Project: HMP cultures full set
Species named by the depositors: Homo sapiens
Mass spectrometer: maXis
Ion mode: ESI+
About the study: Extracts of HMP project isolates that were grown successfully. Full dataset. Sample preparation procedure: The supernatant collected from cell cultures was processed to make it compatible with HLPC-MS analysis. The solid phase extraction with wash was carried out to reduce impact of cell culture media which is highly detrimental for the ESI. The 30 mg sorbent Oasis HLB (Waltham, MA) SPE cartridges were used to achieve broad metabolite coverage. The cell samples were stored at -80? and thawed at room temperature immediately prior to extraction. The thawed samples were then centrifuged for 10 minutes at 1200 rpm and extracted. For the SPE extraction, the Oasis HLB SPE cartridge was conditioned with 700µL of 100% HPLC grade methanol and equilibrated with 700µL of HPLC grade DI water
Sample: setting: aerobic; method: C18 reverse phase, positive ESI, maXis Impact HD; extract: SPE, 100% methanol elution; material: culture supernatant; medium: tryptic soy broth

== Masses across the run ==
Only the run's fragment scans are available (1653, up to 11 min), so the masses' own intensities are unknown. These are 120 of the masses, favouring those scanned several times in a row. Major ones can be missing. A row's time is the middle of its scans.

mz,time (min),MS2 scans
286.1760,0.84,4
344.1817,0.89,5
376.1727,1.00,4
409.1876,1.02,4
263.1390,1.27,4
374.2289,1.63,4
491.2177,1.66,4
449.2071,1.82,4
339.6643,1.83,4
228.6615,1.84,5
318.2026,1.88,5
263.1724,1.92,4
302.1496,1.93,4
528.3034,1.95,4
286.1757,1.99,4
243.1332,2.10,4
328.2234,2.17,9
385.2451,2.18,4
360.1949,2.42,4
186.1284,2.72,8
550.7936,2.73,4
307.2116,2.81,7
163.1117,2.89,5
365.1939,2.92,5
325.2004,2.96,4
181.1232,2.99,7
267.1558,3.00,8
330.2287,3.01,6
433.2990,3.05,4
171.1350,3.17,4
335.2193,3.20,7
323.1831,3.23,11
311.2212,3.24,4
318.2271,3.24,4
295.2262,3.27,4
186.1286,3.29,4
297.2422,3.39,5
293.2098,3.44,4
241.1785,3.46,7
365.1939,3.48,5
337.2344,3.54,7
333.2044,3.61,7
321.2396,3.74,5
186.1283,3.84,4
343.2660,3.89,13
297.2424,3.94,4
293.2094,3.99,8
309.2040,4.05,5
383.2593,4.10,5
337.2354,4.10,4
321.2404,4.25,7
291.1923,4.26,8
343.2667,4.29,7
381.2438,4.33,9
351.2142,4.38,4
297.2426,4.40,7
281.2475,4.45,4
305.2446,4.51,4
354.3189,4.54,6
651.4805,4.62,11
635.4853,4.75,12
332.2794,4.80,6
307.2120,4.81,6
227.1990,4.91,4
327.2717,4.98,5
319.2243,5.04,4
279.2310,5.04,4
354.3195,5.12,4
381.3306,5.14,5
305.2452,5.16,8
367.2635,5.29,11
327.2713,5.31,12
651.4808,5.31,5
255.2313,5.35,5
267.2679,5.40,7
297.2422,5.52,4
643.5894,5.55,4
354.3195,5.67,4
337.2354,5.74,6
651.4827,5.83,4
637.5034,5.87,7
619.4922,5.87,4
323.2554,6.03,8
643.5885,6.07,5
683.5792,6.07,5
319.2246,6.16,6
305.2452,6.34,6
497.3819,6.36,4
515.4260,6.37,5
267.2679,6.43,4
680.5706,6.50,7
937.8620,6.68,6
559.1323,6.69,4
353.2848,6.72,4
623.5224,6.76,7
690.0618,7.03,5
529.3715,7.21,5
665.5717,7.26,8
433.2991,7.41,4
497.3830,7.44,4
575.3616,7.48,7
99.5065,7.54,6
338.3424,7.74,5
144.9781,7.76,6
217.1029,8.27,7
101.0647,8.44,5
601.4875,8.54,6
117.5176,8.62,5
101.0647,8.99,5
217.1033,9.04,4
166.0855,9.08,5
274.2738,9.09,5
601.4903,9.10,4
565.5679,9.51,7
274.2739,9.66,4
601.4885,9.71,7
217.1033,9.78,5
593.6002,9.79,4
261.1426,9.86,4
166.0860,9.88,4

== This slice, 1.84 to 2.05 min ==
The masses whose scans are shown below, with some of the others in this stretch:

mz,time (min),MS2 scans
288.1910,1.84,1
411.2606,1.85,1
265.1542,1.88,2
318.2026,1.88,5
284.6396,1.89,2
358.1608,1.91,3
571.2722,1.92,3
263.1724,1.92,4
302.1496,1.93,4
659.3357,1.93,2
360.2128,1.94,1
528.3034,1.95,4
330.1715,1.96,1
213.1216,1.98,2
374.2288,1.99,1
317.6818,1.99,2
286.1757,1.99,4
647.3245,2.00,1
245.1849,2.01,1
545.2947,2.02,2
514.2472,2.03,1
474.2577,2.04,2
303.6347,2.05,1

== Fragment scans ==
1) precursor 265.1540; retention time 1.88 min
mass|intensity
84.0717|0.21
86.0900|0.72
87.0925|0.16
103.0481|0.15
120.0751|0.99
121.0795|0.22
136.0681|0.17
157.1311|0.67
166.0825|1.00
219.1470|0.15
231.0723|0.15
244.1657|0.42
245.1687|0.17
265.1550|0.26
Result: Best ion formula, uncertain: C14H21N2O3+. A better scan would help confirm this. Some main peaks are unassigned, so the spectrum may be mixed.

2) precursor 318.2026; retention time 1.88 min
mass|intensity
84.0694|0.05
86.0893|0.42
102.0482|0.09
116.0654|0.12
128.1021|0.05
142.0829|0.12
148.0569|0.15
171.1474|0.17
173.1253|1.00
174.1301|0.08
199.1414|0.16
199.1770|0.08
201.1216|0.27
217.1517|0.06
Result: Composition C14H28N3O5+; not identified further. A better scan would help confirm this. Some main peaks are unassigned, so the spectrum may be mixed.

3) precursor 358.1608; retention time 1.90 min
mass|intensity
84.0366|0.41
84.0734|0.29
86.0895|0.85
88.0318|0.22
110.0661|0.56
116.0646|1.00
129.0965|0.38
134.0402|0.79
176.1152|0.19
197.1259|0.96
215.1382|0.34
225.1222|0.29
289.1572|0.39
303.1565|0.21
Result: Best ion formula, uncertain: C15H24N3O7+. A better scan would help confirm this. Some main peaks are unassigned, so the spectrum may be mixed.

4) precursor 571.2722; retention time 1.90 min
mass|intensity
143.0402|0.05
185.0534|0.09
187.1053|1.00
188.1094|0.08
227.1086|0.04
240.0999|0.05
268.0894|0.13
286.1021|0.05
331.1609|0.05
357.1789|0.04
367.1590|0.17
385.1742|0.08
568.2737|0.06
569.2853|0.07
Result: Ion C24H39N6O10+, likely [M+H]+ of C24H38N6O10; structure open.
Peak assignments: 286.1021 C11H16N3O6+; 357.1789 C20H25N2O4+; 385.1742 C21H25N2O5+

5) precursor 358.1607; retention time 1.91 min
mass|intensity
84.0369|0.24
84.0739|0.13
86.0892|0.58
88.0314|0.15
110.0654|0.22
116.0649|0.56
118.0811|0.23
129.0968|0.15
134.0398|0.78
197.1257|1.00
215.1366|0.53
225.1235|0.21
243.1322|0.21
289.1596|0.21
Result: Best ion formula, uncertain: C15H24N3O7+. A better scan would help confirm this. Some main peaks are unassigned, so the spectrum may be mixed.

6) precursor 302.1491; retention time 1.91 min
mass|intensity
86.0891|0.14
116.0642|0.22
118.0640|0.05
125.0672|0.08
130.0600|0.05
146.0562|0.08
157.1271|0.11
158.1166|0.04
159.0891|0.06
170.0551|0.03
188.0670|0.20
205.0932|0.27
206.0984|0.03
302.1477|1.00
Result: Composition C16H20N3O3+; not identified further. A better scan would help confirm this.

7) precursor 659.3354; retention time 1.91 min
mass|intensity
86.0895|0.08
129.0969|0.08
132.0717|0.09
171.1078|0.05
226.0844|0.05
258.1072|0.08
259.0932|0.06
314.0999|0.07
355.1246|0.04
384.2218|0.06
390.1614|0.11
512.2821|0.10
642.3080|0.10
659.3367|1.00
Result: Ion C27H47N8O11+, likely [M+H]+ of C27H46N8O11; structure open. Class: Polypeptides. A better scan would help confirm this.
Peak assignments: 390.1614 C14H24N5O8+; 642.3080 C27H44N7O11+ loss of NH3; 659.3367 C27H47N8O11+ (precursor)

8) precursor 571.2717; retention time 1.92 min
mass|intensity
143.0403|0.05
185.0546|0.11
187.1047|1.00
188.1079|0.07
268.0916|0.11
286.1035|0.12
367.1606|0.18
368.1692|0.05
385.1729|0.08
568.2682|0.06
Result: Ion C24H39N6O10+, likely [M+H]+ of C24H38N6O10; structure open.
Peak assignments: 185.0546 C7H9N2O4+; 268.0916 C11H14N3O5+; 286.1035 C11H16N3O6+; 368.1692 C18H26NO7+

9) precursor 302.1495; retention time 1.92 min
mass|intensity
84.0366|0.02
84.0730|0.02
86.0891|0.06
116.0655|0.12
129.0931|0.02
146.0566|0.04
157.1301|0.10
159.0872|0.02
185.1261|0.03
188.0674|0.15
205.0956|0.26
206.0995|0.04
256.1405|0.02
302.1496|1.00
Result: Best ion formula, uncertain: C16H20N3O3+. A better scan would help confirm this.

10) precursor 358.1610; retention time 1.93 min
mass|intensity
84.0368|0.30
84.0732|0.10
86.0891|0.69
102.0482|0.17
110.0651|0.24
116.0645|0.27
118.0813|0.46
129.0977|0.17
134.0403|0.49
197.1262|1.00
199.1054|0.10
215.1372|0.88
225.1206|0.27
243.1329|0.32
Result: Best ion formula, uncertain: C15H24N3O7+. A better scan would help confirm this. Some main peaks are unassigned, so the spectrum may be mixed.

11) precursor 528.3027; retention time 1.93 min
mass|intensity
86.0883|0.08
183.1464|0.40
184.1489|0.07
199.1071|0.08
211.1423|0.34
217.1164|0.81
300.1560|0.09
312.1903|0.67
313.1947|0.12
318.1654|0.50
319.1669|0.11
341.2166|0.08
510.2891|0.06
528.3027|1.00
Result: Ion C24H42N5O8+, likely [M+H]+ of C24H41N5O8; structure open. Class: Polypeptides.
Peak assignments: 199.1071 C9H15N2O3+; 312.1903 C15H26N3O4+; 318.1654 C13H24N3O6+; 510.2891 C24H40N5O7+ loss of H2O; 528.3027 C24H42N5O8+ (precursor)
Structure candidates for C24H41N5O8 [M+H]+, most likely first: CC(C)CC(NC(=O)C1CCCN1)C(=O)NC(C(=O)N1CCCC1C(=O)NC(C(=O)O)C(C)O)C(C)O (in silico) (0.13); CCC(C)C(NC(=O)C1CCCN1)C(=O)NC(C(=O)N1CCCC1C(=O)NC(C(=O)O)C(C)O)C(C)O (in silico) (0.05); none of these (0.82)

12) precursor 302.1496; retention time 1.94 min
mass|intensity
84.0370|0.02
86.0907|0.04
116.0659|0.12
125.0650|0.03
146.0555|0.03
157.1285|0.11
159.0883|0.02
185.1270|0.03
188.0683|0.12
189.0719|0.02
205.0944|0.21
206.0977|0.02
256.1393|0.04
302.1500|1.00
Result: Composition C16H20N3O3+; not identified further. A better scan would help confirm this.

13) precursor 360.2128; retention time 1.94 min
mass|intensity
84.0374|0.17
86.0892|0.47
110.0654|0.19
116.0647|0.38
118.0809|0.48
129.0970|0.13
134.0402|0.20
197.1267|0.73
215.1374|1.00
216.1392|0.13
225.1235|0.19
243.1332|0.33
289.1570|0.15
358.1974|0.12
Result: Ion C16H30N3O6+, likely [M+H]+ of C16H29N3O6; structure open.

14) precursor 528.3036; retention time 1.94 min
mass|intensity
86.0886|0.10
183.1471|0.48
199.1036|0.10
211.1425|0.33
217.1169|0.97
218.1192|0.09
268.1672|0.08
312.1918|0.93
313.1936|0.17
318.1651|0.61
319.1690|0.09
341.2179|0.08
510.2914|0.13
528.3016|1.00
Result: Ion C24H42N5O8+, likely [M+H]+ of C24H41N5O8; structure open.
Peak assignments: 199.1036 C4H15N4O5+; 211.1425 C11H19N2O2+; 217.1169 C9H17N2O4+; 312.1918 C15H26N3O4+; 318.1651 C13H24N3O6+; 510.2914 C24H40N5O7+ loss of H2O; 528.3016 C24H42N5O8+ (precursor)
Structure candidates for C24H41N5O8 [M+H]+, most likely first: CC(C)CC(NC(=O)C1CCCN1)C(=O)NC(C(=O)N1CCCC1C(=O)NC(C(=O)O)C(C)O)C(C)O (in silico) (0.13); CCC(C)C(NC(=O)C1CCCN1)C(=O)NC(C(=O)N1CCCC1C(=O)NC(C(=O)O)C(C)O)C(C)O (in silico) (0.05); none of these (0.82)

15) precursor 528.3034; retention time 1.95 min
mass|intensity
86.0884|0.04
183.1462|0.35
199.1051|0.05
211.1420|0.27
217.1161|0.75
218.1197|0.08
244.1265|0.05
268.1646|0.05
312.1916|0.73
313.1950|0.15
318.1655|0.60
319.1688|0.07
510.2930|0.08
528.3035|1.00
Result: Ion C24H42N5O8+, likely [M+H]+ of C24H41N5O8; structure open.
Peak assignments: 268.1646 C13H22N3O3+; 312.1916 C15H26N3O4+; 318.1655 C13H24N3O6+; 510.2930 C24H40N5O7+ loss of H2O; 528.3035 C24H42N5O8+ (precursor)
Structure candidates for C24H41N5O8 [M+H]+, most likely first: CC(C)CC(NC(=O)C1CCCN1)C(=O)NC(C(=O)N1CCCC1C(=O)NC(C(=O)O)C(C)O)C(C)O (in silico) (0.13); CCC(C)C(NC(=O)C1CCCN1)C(=O)NC(C(=O)N1CCCC1C(=O)NC(C(=O)O)C(C)O)C(C)O (in silico) (0.05); none of these (0.82)

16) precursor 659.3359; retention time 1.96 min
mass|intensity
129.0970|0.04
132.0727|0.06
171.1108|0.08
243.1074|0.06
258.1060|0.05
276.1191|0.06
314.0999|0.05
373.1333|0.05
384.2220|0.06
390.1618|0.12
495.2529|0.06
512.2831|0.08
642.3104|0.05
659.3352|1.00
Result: Ion C27H47N8O11+, likely [M+H]+ of C27H46N8O11; structure open. Class: Polypeptides.
Peak assignments: 373.1333 C14H21N4O8+; 642.3104 C27H44N7O11+ loss of NH3; 659.3352 C27H47N8O11+ (precursor)

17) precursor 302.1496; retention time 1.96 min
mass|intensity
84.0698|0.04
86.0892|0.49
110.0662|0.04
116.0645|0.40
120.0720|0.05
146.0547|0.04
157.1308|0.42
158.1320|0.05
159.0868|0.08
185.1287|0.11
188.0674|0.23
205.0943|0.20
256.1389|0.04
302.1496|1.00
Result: Best ion formula, uncertain: C16H20N3O3+. A better scan would help confirm this. Some main peaks are unassigned, so the spectrum may be mixed.

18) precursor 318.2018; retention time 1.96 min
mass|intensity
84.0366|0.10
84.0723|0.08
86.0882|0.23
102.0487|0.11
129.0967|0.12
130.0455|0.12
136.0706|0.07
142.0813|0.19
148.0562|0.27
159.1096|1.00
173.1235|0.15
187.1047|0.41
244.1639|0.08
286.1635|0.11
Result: Ion C14H28N3O5+, likely [M+H]+ of C14H27N3O5; structure open. Some main peaks are unassigned, so the spectrum may be mixed.

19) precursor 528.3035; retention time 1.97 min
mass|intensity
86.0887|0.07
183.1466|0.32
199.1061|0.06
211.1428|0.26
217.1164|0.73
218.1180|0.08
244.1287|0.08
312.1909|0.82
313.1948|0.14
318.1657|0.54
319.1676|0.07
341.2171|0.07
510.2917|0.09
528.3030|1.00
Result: Ion C24H42N5O8+, likely [M+H]+ of C24H41N5O8; structure open. Class: Polypeptides.
Peak assignments: 199.1061 C9H15N2O3+; 211.1428 C11H19N2O2+; 244.1287 C10H18N3O4+; 312.1909 C15H26N3O4+; 318.1657 C13H24N3O6+; 510.2917 C24H40N5O7+ loss of H2O; 528.3030 C24H42N5O8+ (precursor)
Structure candidates for C24H41N5O8 [M+H]+, most likely first: CCC(C)C(NC(=O)C1CCCN1)C(=O)NC(C(=O)N1CCCC1C(=O)NC(C(=O)O)C(C)O)C(C)O (in silico) (0.08); CC(C)CC(NC(=O)C1CCCN1)C(=O)NC(C(=O)N1CCCC1C(=O)NC(C(=O)O)C(C)O)C(C)O (in silico) (0.05); none of these (0.87)

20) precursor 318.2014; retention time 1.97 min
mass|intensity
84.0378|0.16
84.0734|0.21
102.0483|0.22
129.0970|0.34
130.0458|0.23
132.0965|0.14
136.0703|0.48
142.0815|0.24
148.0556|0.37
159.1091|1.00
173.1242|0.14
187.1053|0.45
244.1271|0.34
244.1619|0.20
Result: Composition C14H28N3O5+; not identified further. A better scan would help confirm this. Some main peaks are unassigned, so the spectrum may be mixed.

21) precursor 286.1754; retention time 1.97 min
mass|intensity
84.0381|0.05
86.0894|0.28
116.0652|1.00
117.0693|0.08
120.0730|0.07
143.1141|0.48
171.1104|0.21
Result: Ion C13H24N3O4+, likely [M+H]+ of C13H23N3O4; structure open. Some main peaks are unassigned, so the spectrum may be mixed.

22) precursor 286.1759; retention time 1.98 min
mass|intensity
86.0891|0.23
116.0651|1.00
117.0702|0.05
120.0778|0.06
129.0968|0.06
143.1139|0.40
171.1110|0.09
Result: Ion C13H24N3O4+, likely [M+H]+ of C13H23N3O4; structure open. Some main peaks are unassigned, so the spectrum may be mixed.

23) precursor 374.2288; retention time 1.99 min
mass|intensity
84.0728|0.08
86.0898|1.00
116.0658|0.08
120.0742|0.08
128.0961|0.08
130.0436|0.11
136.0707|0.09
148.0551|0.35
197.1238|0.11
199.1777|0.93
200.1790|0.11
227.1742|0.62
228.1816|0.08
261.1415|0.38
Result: Best ion formula, uncertain: C17H32N3O6+. A better scan would help confirm this. Some main peaks are unassigned, so the spectrum may be mixed.

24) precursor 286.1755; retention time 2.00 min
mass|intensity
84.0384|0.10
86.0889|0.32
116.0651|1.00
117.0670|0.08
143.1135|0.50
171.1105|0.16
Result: Ion C13H24N3O4+, likely [M+H]+ of C13H23N3O4; structure open. Some main peaks are unassigned, so the spectrum may be mixed.

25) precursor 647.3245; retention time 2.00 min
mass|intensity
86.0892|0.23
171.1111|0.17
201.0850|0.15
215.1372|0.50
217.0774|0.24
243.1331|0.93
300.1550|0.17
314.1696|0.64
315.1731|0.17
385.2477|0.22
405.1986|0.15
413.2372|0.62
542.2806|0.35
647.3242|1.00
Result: Ion C27H47N6O12+, likely [M+H]+ of C27H46N6O12; structure open.
Peak assignments: 300.1550 C13H22N3O5+; 314.1696 C14H24N3O5+; 385.2477 C23H33N2O3+; 542.2806 C24H40N5O9+; 647.3242 C27H47N6O12+ (precursor)

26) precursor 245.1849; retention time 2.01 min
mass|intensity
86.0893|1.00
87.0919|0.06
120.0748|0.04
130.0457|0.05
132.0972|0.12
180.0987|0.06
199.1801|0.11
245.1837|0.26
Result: Best ion formula, uncertain: C12H25N2O3+. A better scan would help confirm this. Some main peaks are unassigned, so the spectrum may be mixed.

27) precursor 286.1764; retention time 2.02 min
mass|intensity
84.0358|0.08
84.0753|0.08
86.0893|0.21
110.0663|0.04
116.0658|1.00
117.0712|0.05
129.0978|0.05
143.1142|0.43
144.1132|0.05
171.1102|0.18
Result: Ion C13H24N3O4+, likely [M+H]+ of C13H23N3O4; structure open. Some main peaks are unassigned, so the spectrum may be mixed.

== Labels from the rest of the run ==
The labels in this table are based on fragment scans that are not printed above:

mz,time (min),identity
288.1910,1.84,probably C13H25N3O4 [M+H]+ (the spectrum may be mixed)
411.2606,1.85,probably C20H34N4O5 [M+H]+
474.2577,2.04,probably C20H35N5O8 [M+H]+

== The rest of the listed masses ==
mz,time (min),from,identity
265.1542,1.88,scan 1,tentatively C14H21N2O3+ (the spectrum may be mixed)
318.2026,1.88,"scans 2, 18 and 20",probably C14H27N3O5 [M+H]+ (the spectrum may be mixed)
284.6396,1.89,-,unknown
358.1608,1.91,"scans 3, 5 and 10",tentatively C15H24N3O7+ (the spectrum may be mixed)
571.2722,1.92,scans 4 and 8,probably C24H38N6O10 [M+H]+
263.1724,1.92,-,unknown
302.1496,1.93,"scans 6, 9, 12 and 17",probably C16H20N3O3+
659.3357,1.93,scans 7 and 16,probably C27H46N8O11 [M+H]+
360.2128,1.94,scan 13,probably C16H29N3O6 [M+H]+
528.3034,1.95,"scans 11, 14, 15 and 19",probably C24H41N5O8 [M+H]+
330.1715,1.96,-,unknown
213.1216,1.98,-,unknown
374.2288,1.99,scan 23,tentatively C17H32N3O6+ (the spectrum may be mixed)
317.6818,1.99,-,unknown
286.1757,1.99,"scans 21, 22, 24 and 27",probably C13H23N3O4 [M+H]+ (the spectrum may be mixed)
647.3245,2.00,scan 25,probably C27H46N6O12 [M+H]+
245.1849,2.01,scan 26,tentatively C12H25N2O3+ (the spectrum may be mixed)
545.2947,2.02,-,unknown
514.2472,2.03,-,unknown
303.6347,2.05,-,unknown